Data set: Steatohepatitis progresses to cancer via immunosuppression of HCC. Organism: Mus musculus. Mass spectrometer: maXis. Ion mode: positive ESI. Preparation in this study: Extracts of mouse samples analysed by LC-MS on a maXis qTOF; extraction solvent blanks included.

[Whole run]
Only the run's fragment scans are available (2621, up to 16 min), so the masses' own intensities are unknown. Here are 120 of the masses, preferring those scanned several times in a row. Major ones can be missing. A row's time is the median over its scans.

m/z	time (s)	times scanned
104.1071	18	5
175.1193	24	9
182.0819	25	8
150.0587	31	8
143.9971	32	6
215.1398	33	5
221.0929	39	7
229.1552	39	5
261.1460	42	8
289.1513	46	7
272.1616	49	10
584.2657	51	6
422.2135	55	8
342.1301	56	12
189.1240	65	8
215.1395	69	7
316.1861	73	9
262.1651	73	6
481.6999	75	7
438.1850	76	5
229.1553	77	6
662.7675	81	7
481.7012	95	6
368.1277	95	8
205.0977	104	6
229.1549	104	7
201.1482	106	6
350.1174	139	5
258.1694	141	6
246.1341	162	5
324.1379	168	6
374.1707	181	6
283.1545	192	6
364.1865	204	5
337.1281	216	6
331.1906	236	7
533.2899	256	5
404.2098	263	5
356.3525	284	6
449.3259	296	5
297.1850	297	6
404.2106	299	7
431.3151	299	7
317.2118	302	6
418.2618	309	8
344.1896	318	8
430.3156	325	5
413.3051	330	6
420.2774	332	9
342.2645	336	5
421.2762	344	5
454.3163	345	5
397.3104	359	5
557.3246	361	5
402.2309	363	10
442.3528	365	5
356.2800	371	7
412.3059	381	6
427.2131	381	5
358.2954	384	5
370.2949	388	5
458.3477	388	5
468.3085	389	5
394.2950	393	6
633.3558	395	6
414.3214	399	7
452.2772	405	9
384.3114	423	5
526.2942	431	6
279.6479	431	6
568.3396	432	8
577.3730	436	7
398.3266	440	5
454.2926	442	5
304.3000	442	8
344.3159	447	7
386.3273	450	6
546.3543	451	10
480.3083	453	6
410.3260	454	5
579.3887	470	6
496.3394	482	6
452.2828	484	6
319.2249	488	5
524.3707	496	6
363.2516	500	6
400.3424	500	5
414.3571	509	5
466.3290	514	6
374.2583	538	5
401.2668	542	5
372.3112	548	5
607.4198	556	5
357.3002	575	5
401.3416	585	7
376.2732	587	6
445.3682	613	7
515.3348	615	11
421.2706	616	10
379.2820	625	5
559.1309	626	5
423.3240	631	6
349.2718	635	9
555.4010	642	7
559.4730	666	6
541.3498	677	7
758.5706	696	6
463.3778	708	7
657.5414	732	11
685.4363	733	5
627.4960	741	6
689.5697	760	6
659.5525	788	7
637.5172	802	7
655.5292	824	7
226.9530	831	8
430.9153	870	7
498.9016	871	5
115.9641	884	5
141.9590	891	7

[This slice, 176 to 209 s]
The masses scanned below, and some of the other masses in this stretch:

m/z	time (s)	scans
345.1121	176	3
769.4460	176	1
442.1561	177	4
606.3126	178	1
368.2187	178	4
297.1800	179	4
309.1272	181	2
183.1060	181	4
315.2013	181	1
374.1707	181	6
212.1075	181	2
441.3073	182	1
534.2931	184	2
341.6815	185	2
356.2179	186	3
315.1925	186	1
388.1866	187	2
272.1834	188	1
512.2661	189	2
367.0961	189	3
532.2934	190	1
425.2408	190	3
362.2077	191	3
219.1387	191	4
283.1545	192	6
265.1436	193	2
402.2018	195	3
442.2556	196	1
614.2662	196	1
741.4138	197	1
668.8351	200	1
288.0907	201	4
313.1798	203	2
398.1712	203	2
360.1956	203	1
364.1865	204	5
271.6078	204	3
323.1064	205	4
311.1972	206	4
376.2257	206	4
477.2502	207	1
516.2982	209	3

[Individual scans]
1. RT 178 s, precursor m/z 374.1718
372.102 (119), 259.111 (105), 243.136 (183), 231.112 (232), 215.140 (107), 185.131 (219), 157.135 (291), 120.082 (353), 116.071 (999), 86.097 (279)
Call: Ion formula probably C19H24N3O5+.
Peak formulas, by exact mass: m/z 86.097 C5H12N+ | m/z 116.071 C5H10NO2+ | m/z 120.082 C8H10N+ | m/z 185.131 C14H17+ | m/z 215.140 C10H19N2O3+ | m/z 231.112 C13H15N2O2+
Structure candidates for C19H23N3O5 [M+H]+, most likely first: O=C1CCC(C(=O)NC(Cc2ccccc2)C(=O)N2CCCC2C(=O)O)N1: 0.33 | other: 0.67

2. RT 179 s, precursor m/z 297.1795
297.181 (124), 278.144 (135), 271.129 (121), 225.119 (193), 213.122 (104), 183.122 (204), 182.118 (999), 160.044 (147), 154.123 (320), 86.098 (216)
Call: C15H25N2O4+; most likely C15H24N2O4 as [M+H]+. No structure assigned. This scan alone may not settle the call.
Peak formulas, by exact mass: m/z 86.098 C5H12N+ | m/z 154.123 C9H16NO+ | m/z 182.118 C10H16NO2+ | m/z 213.122 C10H17N2O3+ | m/z 297.181 C15H25N2O4+ precursor

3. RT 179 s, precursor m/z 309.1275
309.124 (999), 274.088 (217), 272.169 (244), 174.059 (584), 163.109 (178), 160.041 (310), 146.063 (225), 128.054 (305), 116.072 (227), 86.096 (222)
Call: [M+H]+ of C15H20N2O3S; best candidate, uncertain: benzylpenilloic acid, CC1(C)SC(CNC(=O)Cc2ccccc2)NC1C(=O)O. This scan alone may not settle the call.
Peak formulas, by exact mass: m/z 86.096 C5H12N+ | m/z 116.072 C5H10NO2+ | m/z 128.054 C6H10NS+ | m/z 146.063 C6H12NOS+ | m/z 160.041 C6H10NO2S+ | m/z 163.109 C6H15N2O3+ | m/z 174.059 C7H12NO2S+ | m/z 274.088 C15H16NO2S+ | m/z 309.124 C15H21N2O3S+ precursor
Structure candidates for C15H20N2O3S [M+H]+, most likely first: benzylpenilloic acid, CC1(C)SC(CNC(=O)Cc2ccccc2)NC1C(=O)O: 0.64 | other: 0.36

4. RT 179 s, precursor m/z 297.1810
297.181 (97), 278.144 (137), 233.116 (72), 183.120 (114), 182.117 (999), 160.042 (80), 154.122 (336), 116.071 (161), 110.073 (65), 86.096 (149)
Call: Ion formula probably C15H25N2O4+.
Peak formulas, by exact mass: m/z 86.096 C5H12N+ | m/z 116.071 C5H10NO2+ | m/z 154.122 C9H16NO+ | m/z 182.117 C10H16NO2+ | m/z 233.116 C14H17O3+ | m/z 297.181 C15H25N2O4+ precursor

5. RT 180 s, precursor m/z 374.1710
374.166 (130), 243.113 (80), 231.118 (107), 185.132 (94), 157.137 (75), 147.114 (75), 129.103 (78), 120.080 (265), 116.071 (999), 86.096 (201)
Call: C19H24N3O5+; most likely C19H23N3O5 as [M+H]+. No structure assigned. This scan alone may not settle the call.
Peak formulas, by exact mass: m/z 86.096 C5H12N+ | m/z 116.071 C5H10NO2+ | m/z 120.080 C8H10N+ | m/z 129.103 C6H13N2O+ | m/z 147.114 C6H15N2O2+ | m/z 185.132 C14H17+ | m/z 231.118 C18H15+ | m/z 243.113 C14H15N2O2+ | m/z 374.166 C19H24N3O5+ precursor
Structure candidates for C19H23N3O5 [M+H]+, most likely first: O=C1CCC(C(=O)NC(Cc2ccccc2)C(=O)N2CCCC2C(=O)O)N1: 0.14 | C=C(NC(C)=O)C(=O)NC(Cc1ccccc1)C(=O)N1CCCC1C(=O)O (in silico): 0.03 | O=C(NC(Cc1ccc(O)cc1)C(=O)N1CCCC1C(=O)O)C1C=CCN1 (in silico): 0.03 | other: 0.80

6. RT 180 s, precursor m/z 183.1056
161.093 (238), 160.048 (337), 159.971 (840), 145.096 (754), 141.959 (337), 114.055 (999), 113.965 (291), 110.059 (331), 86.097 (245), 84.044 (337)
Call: Unassigned.

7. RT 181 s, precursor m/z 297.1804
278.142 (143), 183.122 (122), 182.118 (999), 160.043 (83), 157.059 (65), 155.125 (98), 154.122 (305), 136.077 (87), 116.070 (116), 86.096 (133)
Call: C15H25N2O4+; most likely C15H24N2O4 as [M+H]+. No structure assigned.
Peak formulas, by exact mass: m/z 86.096 C5H12N+ | m/z 116.070 C5H10NO2+ | m/z 136.077 C8H10NO+ | m/z 154.122 C9H16NO+ | m/z 157.059 C6H9N2O3+ | m/z 182.118 C10H16NO2+

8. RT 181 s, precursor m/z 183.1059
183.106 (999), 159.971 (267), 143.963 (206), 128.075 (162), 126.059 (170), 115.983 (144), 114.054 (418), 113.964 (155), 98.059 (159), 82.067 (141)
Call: Unknown.

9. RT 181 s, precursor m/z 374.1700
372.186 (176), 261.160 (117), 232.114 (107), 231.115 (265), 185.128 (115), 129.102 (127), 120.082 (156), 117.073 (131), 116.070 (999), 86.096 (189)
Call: C19H24N3O5+; most likely C19H23N3O5 as [M+H]+. No structure assigned. This scan alone may not settle the call.
Peak formulas, by exact mass: m/z 86.096 C5H12N+ | m/z 116.070 C5H10NO2+ | m/z 120.082 C8H10N+ | m/z 129.102 C6H13N2O+ | m/z 185.128 C9H17N2O2+ | m/z 231.115 C18H15+ | m/z 232.114 C17H14N+ | m/z 261.160 C15H21N2O2+
Structure candidates for C19H23N3O5 [M+H]+, most likely first: O=C1CCC(C(=O)NC(Cc2ccccc2)C(=O)N2CCCC2C(=O)O)N1: 0.14 | C=C(NC(C)=O)C(=O)NC(Cc1ccccc1)C(=O)N1CCCC1C(=O)O (in silico): 0.03 | O=C(NC(Cc1ccc(O)cc1)C(=O)N1CCCC1C(=O)O)C1C=CCN1 (in silico): 0.03 | other: 0.80

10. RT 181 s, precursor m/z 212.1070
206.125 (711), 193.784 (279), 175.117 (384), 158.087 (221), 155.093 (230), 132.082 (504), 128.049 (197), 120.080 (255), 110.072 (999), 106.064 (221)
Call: No confident match or formula.

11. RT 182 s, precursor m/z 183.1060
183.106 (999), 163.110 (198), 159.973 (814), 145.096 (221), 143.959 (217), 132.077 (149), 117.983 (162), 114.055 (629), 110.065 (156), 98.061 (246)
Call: No confident match or formula.

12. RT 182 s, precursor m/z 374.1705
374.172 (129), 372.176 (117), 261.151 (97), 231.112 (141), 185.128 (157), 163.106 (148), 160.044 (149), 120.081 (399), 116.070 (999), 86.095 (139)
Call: C19H24N3O5+; most likely C19H23N3O5 as [M+H]+. No structure assigned. This scan alone may not settle the call.
Peak formulas, by exact mass: m/z 86.095 C5H12N+ | m/z 116.070 C5H10NO2+ | m/z 120.081 C8H10N+ | m/z 185.128 C9H17N2O2+ | m/z 231.112 C13H15N2O2+ | m/z 374.172 C19H24N3O5+ precursor
Structure candidates for C19H23N3O5 [M+H]+, most likely first: O=C1CCC(C(=O)NC(Cc2ccccc2)C(=O)N2CCCC2C(=O)O)N1: 0.14 | C=C(NC(C)=O)C(=O)NC(Cc1ccccc1)C(=O)N1CCCC1C(=O)O (in silico): 0.03 | O=C(NC(Cc1ccc(O)cc1)C(=O)N1CCCC1C(=O)O)C1C=CCN1 (in silico): 0.03 | other: 0.80

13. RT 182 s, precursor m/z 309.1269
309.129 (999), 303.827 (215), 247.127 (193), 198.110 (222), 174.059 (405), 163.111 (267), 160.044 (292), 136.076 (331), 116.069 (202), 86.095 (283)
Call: [M+H]+ of C15H20N2O3S; best candidate, uncertain: benzylpenilloic acid, CC1(C)SC(CNC(=O)Cc2ccccc2)NC1C(=O)O. This scan alone may not settle the call.
Peak formulas, by exact mass: m/z 86.095 C5H12N+ | m/z 136.076 C8H10NO+ | m/z 163.111 C11H15O+ | m/z 174.059 C7H12NO2S+ | m/z 247.127 C14H19N2S+ | m/z 309.129 C15H21N2O3S+ precursor
Structure candidates for C15H20N2O3S [M+H]+, most likely first: benzylpenilloic acid, CC1(C)SC(CNC(=O)Cc2ccccc2)NC1C(=O)O: 0.64 | other: 0.36

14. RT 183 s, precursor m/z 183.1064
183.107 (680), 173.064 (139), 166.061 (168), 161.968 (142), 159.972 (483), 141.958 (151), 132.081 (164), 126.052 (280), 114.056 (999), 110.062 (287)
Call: Not annotated.

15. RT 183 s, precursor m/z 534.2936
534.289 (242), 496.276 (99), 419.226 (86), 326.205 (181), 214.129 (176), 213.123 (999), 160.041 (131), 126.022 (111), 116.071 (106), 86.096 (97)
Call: Fragments with one fitting formula: 116.071 C5H10NO2+, 86.096 C5H12N+.

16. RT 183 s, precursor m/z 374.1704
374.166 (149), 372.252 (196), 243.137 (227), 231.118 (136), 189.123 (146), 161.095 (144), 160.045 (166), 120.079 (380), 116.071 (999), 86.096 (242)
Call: C19H24N3O5+; most likely C19H23N3O5 as [M+H]+. No structure assigned. This scan alone may not settle the call.
Peak formulas, by exact mass: m/z 86.096 C5H12N+ | m/z 116.071 C5H10NO2+ | m/z 161.095 C11H13O+ | m/z 189.123 C8H17N2O3+ | m/z 231.118 C18H15+ | m/z 243.137 C16H19O2+ | m/z 374.166 C19H24N3O5+ precursor
Structure candidates for C19H23N3O5 [M+H]+, most likely first: O=C1CCC(C(=O)NC(Cc2ccccc2)C(=O)N2CCCC2C(=O)O)N1: 0.14 | C=C(NC(C)=O)C(=O)NC(Cc1ccccc1)C(=O)N1CCCC1C(=O)O (in silico): 0.03 | O=C(NC(Cc1ccc(O)cc1)C(=O)N1CCCC1C(=O)O)C1C=CCN1 (in silico): 0.03 | other: 0.80

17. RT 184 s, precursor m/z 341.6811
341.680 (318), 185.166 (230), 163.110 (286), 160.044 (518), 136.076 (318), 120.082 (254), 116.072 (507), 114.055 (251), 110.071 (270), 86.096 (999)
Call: Fragments with one fitting formula: 116.072 C5H10NO2+, 114.055 C5H8NO2+, 86.096 C5H12N+. Possible markers: 86.096 (leucine or isoleucine immonium).

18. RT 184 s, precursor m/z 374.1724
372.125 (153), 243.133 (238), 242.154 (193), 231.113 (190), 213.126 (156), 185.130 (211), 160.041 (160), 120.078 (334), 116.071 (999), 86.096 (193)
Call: Ion formula probably C19H24N3O5+. This scan alone may not settle the call.
Peak formulas, by exact mass: m/z 86.096 C5H12N+ | m/z 116.071 C5H10NO2+ | m/z 185.130 C14H17+ | m/z 213.126 C15H17O+ | m/z 231.113 C13H15N2O2+ | m/z 242.154 C16H20NO+ | m/z 243.133 C11H19N2O4+
Structure candidates for C19H23N3O5 [M+H]+, most likely first: O=C1CCC(C(=O)NC(Cc2ccccc2)C(=O)N2CCCC2C(=O)O)N1: 0.21 | other: 0.79

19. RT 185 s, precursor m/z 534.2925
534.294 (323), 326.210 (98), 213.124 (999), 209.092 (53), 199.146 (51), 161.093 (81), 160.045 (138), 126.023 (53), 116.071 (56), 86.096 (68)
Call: Fragments with one fitting formula: 116.071 C5H10NO2+, 86.096 C5H12N+.

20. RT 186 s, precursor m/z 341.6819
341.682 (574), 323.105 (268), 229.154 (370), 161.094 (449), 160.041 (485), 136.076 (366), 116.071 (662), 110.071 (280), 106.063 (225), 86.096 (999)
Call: Fragments with one fitting formula: 116.071 C5H10NO2+, 86.096 C5H12N+. Possible markers: 86.096 (leucine or isoleucine immonium).

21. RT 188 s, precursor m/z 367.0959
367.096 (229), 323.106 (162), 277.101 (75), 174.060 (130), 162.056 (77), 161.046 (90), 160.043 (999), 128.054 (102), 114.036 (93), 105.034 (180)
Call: C16H19N2O6S+; most likely C16H18N2O6S as [M+H]+. No structure assigned.
Peak formulas, by exact mass: m/z 105.034 C7H5O+ | m/z 114.036 C5H8NS+ | m/z 128.054 C6H10NS+ | m/z 160.043 C6H10NO2S+ | m/z 162.056 C9H8NO2+ | m/z 174.060 C7H12NO2S+ | m/z 277.101 C14H17N2O2S+ | m/z 323.106 C15H19N2O4S+ | m/z 367.096 C16H19N2O6S+ precursor
Structure candidates for C16H18N2O6S [M+H]+, most likely first: CC1(C)SC(C(NC(=O)C(=O)c2ccccc2)C(=O)O)NC1C(=O)O (in silico): 0.15 | CC1(C)SC(C(=O)C(NC(=O)c2ccccc2)C(=O)O)NC1C(=O)O (in silico): 0.06 | other: 0.79

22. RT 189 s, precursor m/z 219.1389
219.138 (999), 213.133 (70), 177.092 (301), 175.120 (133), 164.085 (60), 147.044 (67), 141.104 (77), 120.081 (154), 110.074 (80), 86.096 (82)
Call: Mass differences fit C3H6 to 177.092. Fragments with one fitting formula: 86.096 C5H12N+. Possible markers: 86.096 (leucine or isoleucine immonium).

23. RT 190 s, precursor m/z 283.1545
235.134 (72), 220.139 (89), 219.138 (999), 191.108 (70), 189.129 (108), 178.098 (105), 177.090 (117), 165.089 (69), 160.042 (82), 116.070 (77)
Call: C15H23O5+; most likely C15H22O5 as [M+H]+. No structure assigned.
Peak formulas, by exact mass: m/z 165.089 C10H13O2+ | m/z 177.090 C11H13O2+ | m/z 189.129 C13H17O+ | m/z 191.108 C12H15O2+ | m/z 219.138 C14H19O2+ | m/z 235.134 C14H19O3+

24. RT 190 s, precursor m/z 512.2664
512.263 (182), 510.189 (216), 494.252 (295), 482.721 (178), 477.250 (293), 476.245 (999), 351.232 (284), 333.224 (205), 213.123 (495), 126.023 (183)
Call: The ion is C26H42NO7S+. Class: Steroids and steroid derivatives.
Peak formulas, by exact mass: m/z 126.023 C2H8NO3S+ | m/z 476.245 C26H38NO5S+ | m/z 494.252 C26H40NO6S+ | m/z 512.263 C26H42NO7S+ precursor

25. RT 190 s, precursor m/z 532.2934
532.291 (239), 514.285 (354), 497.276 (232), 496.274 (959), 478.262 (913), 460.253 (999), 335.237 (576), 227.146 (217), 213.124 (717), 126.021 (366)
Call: C26H46NO8S+; most likely C26H45NO8S as [M+H]+. No structure assigned. Class: Steroids and steroid derivatives.
Peak formulas, by exact mass: m/z 126.021 C2H8NO3S+ | m/z 227.146 C13H23OS+ | m/z 460.253 C26H38NO4S+ | m/z 478.262 C26H40NO5S+ | m/z 496.274 C26H42NO6S+ | m/z 514.285 C26H44NO7S+

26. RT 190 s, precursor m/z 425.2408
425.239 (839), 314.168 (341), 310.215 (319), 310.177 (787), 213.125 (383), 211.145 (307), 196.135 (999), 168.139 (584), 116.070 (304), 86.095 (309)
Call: Ion formula probably C20H33N4O6+. This scan alone may not settle the call.
Peak formulas, by exact mass: m/z 86.095 C5H12N+ | m/z 116.070 C5H10NO2+ | m/z 168.139 C10H18NO+ | m/z 196.135 C11H18NO2+ | m/z 211.145 C11H19N2O2+ | m/z 310.177 C15H24N3O4+ | m/z 314.168 C14H24N3O5+ | m/z 425.239 C20H33N4O6+ precursor

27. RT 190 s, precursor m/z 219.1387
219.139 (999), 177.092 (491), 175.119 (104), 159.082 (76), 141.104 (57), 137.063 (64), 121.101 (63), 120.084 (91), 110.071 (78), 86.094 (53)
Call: Ion formula probably C14H19O2+.
Peak formulas, by exact mass: m/z 121.101 C9H13+ | m/z 177.092 C11H13O2+ | m/z 219.139 C14H19O2+ precursor

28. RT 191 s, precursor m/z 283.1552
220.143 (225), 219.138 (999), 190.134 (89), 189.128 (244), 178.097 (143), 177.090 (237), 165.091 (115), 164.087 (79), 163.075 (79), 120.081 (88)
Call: C15H23O5+; most likely C15H22O5 as [M+H]+. No structure assigned.
Peak formulas, by exact mass: m/z 163.075 C10H11O2+ | m/z 165.091 C10H13O2+ | m/z 177.090 C11H13O2+ | m/z 189.128 C13H17O+ | m/z 219.138 C14H19O2+

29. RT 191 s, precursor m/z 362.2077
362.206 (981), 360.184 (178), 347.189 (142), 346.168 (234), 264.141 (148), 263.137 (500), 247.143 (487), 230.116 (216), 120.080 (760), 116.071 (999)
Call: Ion formula probably C19H28N3O4+.
Peak formulas, by exact mass: m/z 116.071 C5H10NO2+ | m/z 120.080 C8H10N+ | m/z 230.116 C14H16NO2+ | m/z 247.143 C14H19N2O2+ | m/z 263.137 C14H19N2O3+ | m/z 362.206 C19H28N3O4+ precursor
Structure candidates for C19H27N3O4 [M+H]+, most likely first: Val-Phe-Pro, CC(C)C(N)C(=O)NC(Cc1ccccc1)C(=O)N1CCCC1C(=O)O: 0.14 | CCCC(N)C(=O)NC(Cc1ccccc1)C(=O)N1CCCC1C(=O)O (in silico): 0.08 | Phe-Val-Pro, CC(C)C(NC(=O)C(N)Cc1ccccc1)C(=O)N1CCCC1C(=O)O: 0.06 | other: 0.72

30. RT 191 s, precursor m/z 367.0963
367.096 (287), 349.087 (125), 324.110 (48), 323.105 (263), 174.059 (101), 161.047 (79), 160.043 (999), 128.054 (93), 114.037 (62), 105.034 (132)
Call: C16H19N2O6S+; most likely C16H18N2O6S as [M+H]+. No structure assigned.
Peak formulas, by exact mass: m/z 105.034 C7H5O+ | m/z 114.037 C5H8NS+ | m/z 128.054 C6H10NS+ | m/z 160.043 C6H10NO2S+ | m/z 174.059 C7H12NO2S+ | m/z 323.105 C15H19N2O4S+ | m/z 349.087 C16H17N2O5S+ | m/z 367.096 C16H19N2O6S+ precursor
Structure candidates for C16H18N2O6S [M+H]+, most likely first: CC1(C)SC(C(NC(=O)C(=O)c2ccccc2)C(=O)O)NC1C(=O)O (in silico): 0.15 | CC1(C)SC(C(=O)C(NC(=O)c2ccccc2)C(=O)O)NC1C(=O)O (in silico): 0.06 | other: 0.79

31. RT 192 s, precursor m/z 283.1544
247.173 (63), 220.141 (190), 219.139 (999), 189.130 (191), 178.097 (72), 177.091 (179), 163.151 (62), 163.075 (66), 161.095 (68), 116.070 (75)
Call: C15H23O5+; most likely C15H22O5 as [M+H]+. No structure assigned. This scan alone may not settle the call.
Peak formulas, by exact mass: m/z 161.095 C11H13O+ | m/z 163.075 C10H11O2+ | m/z 177.091 C11H13O2+ | m/z 219.139 C14H19O2+

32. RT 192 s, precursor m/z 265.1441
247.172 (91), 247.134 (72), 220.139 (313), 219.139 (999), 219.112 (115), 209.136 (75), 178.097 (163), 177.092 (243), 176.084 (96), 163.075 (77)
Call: Appears at about the same time as scan 23, and together they fit one molecule, C15H22O5, as [M+H]+ there and [M+H-H2O]+ here. So this ion is probably C15H21O4+.
Peak formulas, by exact mass: m/z 163.075 C10H11O2+ | m/z 177.092 C11H13O2+ | m/z 219.139 C14H19O2+ | m/z 247.134 C15H19O3+

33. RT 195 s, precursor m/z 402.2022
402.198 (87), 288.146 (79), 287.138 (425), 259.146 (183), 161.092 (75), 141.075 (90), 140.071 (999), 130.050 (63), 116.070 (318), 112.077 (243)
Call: C21H28N3O5+; most likely C21H27N3O5 as [M+H]+. No structure assigned.
Peak formulas, by exact mass: m/z 112.077 C6H10NO+ | m/z 116.070 C5H10NO2+ | m/z 130.050 C5H8NO3+ | m/z 140.071 C7H10NO2+ | m/z 161.092 C6H13N2O3+ | m/z 287.138 C16H19N2O3+ | m/z 402.198 C21H28N3O5+ precursor
Structure candidates for C21H27N3O5 [M+H]+, most likely first: CC(=O)N1CCCC1C(=O)NC(Cc1ccccc1)C(=O)N1CCCC1C(=O)O (in silico): 0.23 | other: 0.77

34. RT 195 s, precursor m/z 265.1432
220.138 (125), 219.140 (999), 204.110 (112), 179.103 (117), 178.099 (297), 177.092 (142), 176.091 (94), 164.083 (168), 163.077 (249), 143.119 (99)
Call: Comes out with scan 23, and together they fit one molecule, C15H22O5, as [M+H]+ there and [M+H-H2O]+ here. So this ion is probably C15H21O4+.
Peak formulas, by exact mass: m/z 163.077 C10H11O2+ | m/z 177.092 C11H13O2+ | m/z 219.140 C14H19O2+

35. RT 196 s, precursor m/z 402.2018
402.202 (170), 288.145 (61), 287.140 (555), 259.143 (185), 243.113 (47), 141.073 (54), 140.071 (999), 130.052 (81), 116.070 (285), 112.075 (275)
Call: C21H28N3O5+; most likely C21H27N3O5 as [M+H]+. No structure assigned. Class: Polypeptides.
Peak formulas, by exact mass: m/z 112.075 C6H10NO+ | m/z 116.070 C5H10NO2+ | m/z 140.071 C7H10NO2+ | m/z 243.113 C14H15N2O2+ | m/z 259.143 C15H19N2O2+ | m/z 287.140 C16H19N2O3+ | m/z 402.202 C21H28N3O5+ precursor
Structure candidates for C21H27N3O5 [M+H]+, most likely first: CC(=O)N1CCCC1C(=O)NC(Cc1ccccc1)C(=O)N1CCCC1C(=O)O (in silico): 0.23 | other: 0.77

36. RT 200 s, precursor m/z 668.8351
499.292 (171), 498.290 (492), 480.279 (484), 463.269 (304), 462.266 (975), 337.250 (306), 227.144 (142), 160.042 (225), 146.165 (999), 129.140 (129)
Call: Fragments with one fitting formula: 146.165 C7H20N3+, 129.140 C7H17N2+.

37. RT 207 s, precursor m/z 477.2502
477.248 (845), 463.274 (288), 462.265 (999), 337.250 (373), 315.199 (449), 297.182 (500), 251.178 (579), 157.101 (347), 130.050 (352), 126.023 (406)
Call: Mass differences fit C6H10O5 to 315.199.

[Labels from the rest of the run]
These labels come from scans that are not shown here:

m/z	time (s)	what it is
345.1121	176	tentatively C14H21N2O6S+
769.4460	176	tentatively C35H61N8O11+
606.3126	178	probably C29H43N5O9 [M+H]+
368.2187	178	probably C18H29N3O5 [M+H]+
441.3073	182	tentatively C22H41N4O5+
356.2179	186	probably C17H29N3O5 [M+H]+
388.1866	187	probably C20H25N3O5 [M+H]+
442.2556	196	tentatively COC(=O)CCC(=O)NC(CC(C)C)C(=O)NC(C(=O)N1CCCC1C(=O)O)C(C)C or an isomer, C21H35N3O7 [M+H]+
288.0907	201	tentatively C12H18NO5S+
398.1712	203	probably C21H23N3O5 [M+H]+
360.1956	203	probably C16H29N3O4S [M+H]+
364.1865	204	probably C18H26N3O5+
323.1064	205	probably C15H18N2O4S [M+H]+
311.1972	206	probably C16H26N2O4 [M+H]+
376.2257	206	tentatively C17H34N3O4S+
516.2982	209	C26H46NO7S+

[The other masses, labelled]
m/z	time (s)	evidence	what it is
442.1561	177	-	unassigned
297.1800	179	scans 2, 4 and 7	probably C15H24N2O4 [M+H]+
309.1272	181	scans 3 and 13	tentatively benzylpenilloic acid, C15H20N2O3S [M+H]+
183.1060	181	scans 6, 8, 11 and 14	unassigned
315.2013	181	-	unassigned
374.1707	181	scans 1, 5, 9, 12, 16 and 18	probably C19H23N3O5 [M+H]+
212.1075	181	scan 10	unassigned
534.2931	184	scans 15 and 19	unassigned
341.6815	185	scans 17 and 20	unassigned
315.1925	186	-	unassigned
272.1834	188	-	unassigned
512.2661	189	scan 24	C26H42NO7S+
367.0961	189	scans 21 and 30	probably C16H18N2O6S [M+H]+
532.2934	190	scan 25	probably C26H45NO8S [M+H]+
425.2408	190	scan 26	tentatively C20H33N4O6+
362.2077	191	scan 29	tentatively C19H28N3O4+
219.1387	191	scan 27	tentatively C14H19O2+
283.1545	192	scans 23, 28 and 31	probably C15H22O5 [M+H]+
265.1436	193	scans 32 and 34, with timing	probably [M+H-H2O]+ of the molecule that gives 283.1545 (C15H22O5)
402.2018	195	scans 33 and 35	probably C21H27N3O5 [M+H]+
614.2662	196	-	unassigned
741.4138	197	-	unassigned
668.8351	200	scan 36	unassigned
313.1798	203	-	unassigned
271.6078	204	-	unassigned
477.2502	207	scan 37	unassigned

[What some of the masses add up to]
- At 192 s, 2 masses probably come from one molecule, C15H22O5: 283.1545 [M+H]+ and 265.1436 [M+H-H2O]+.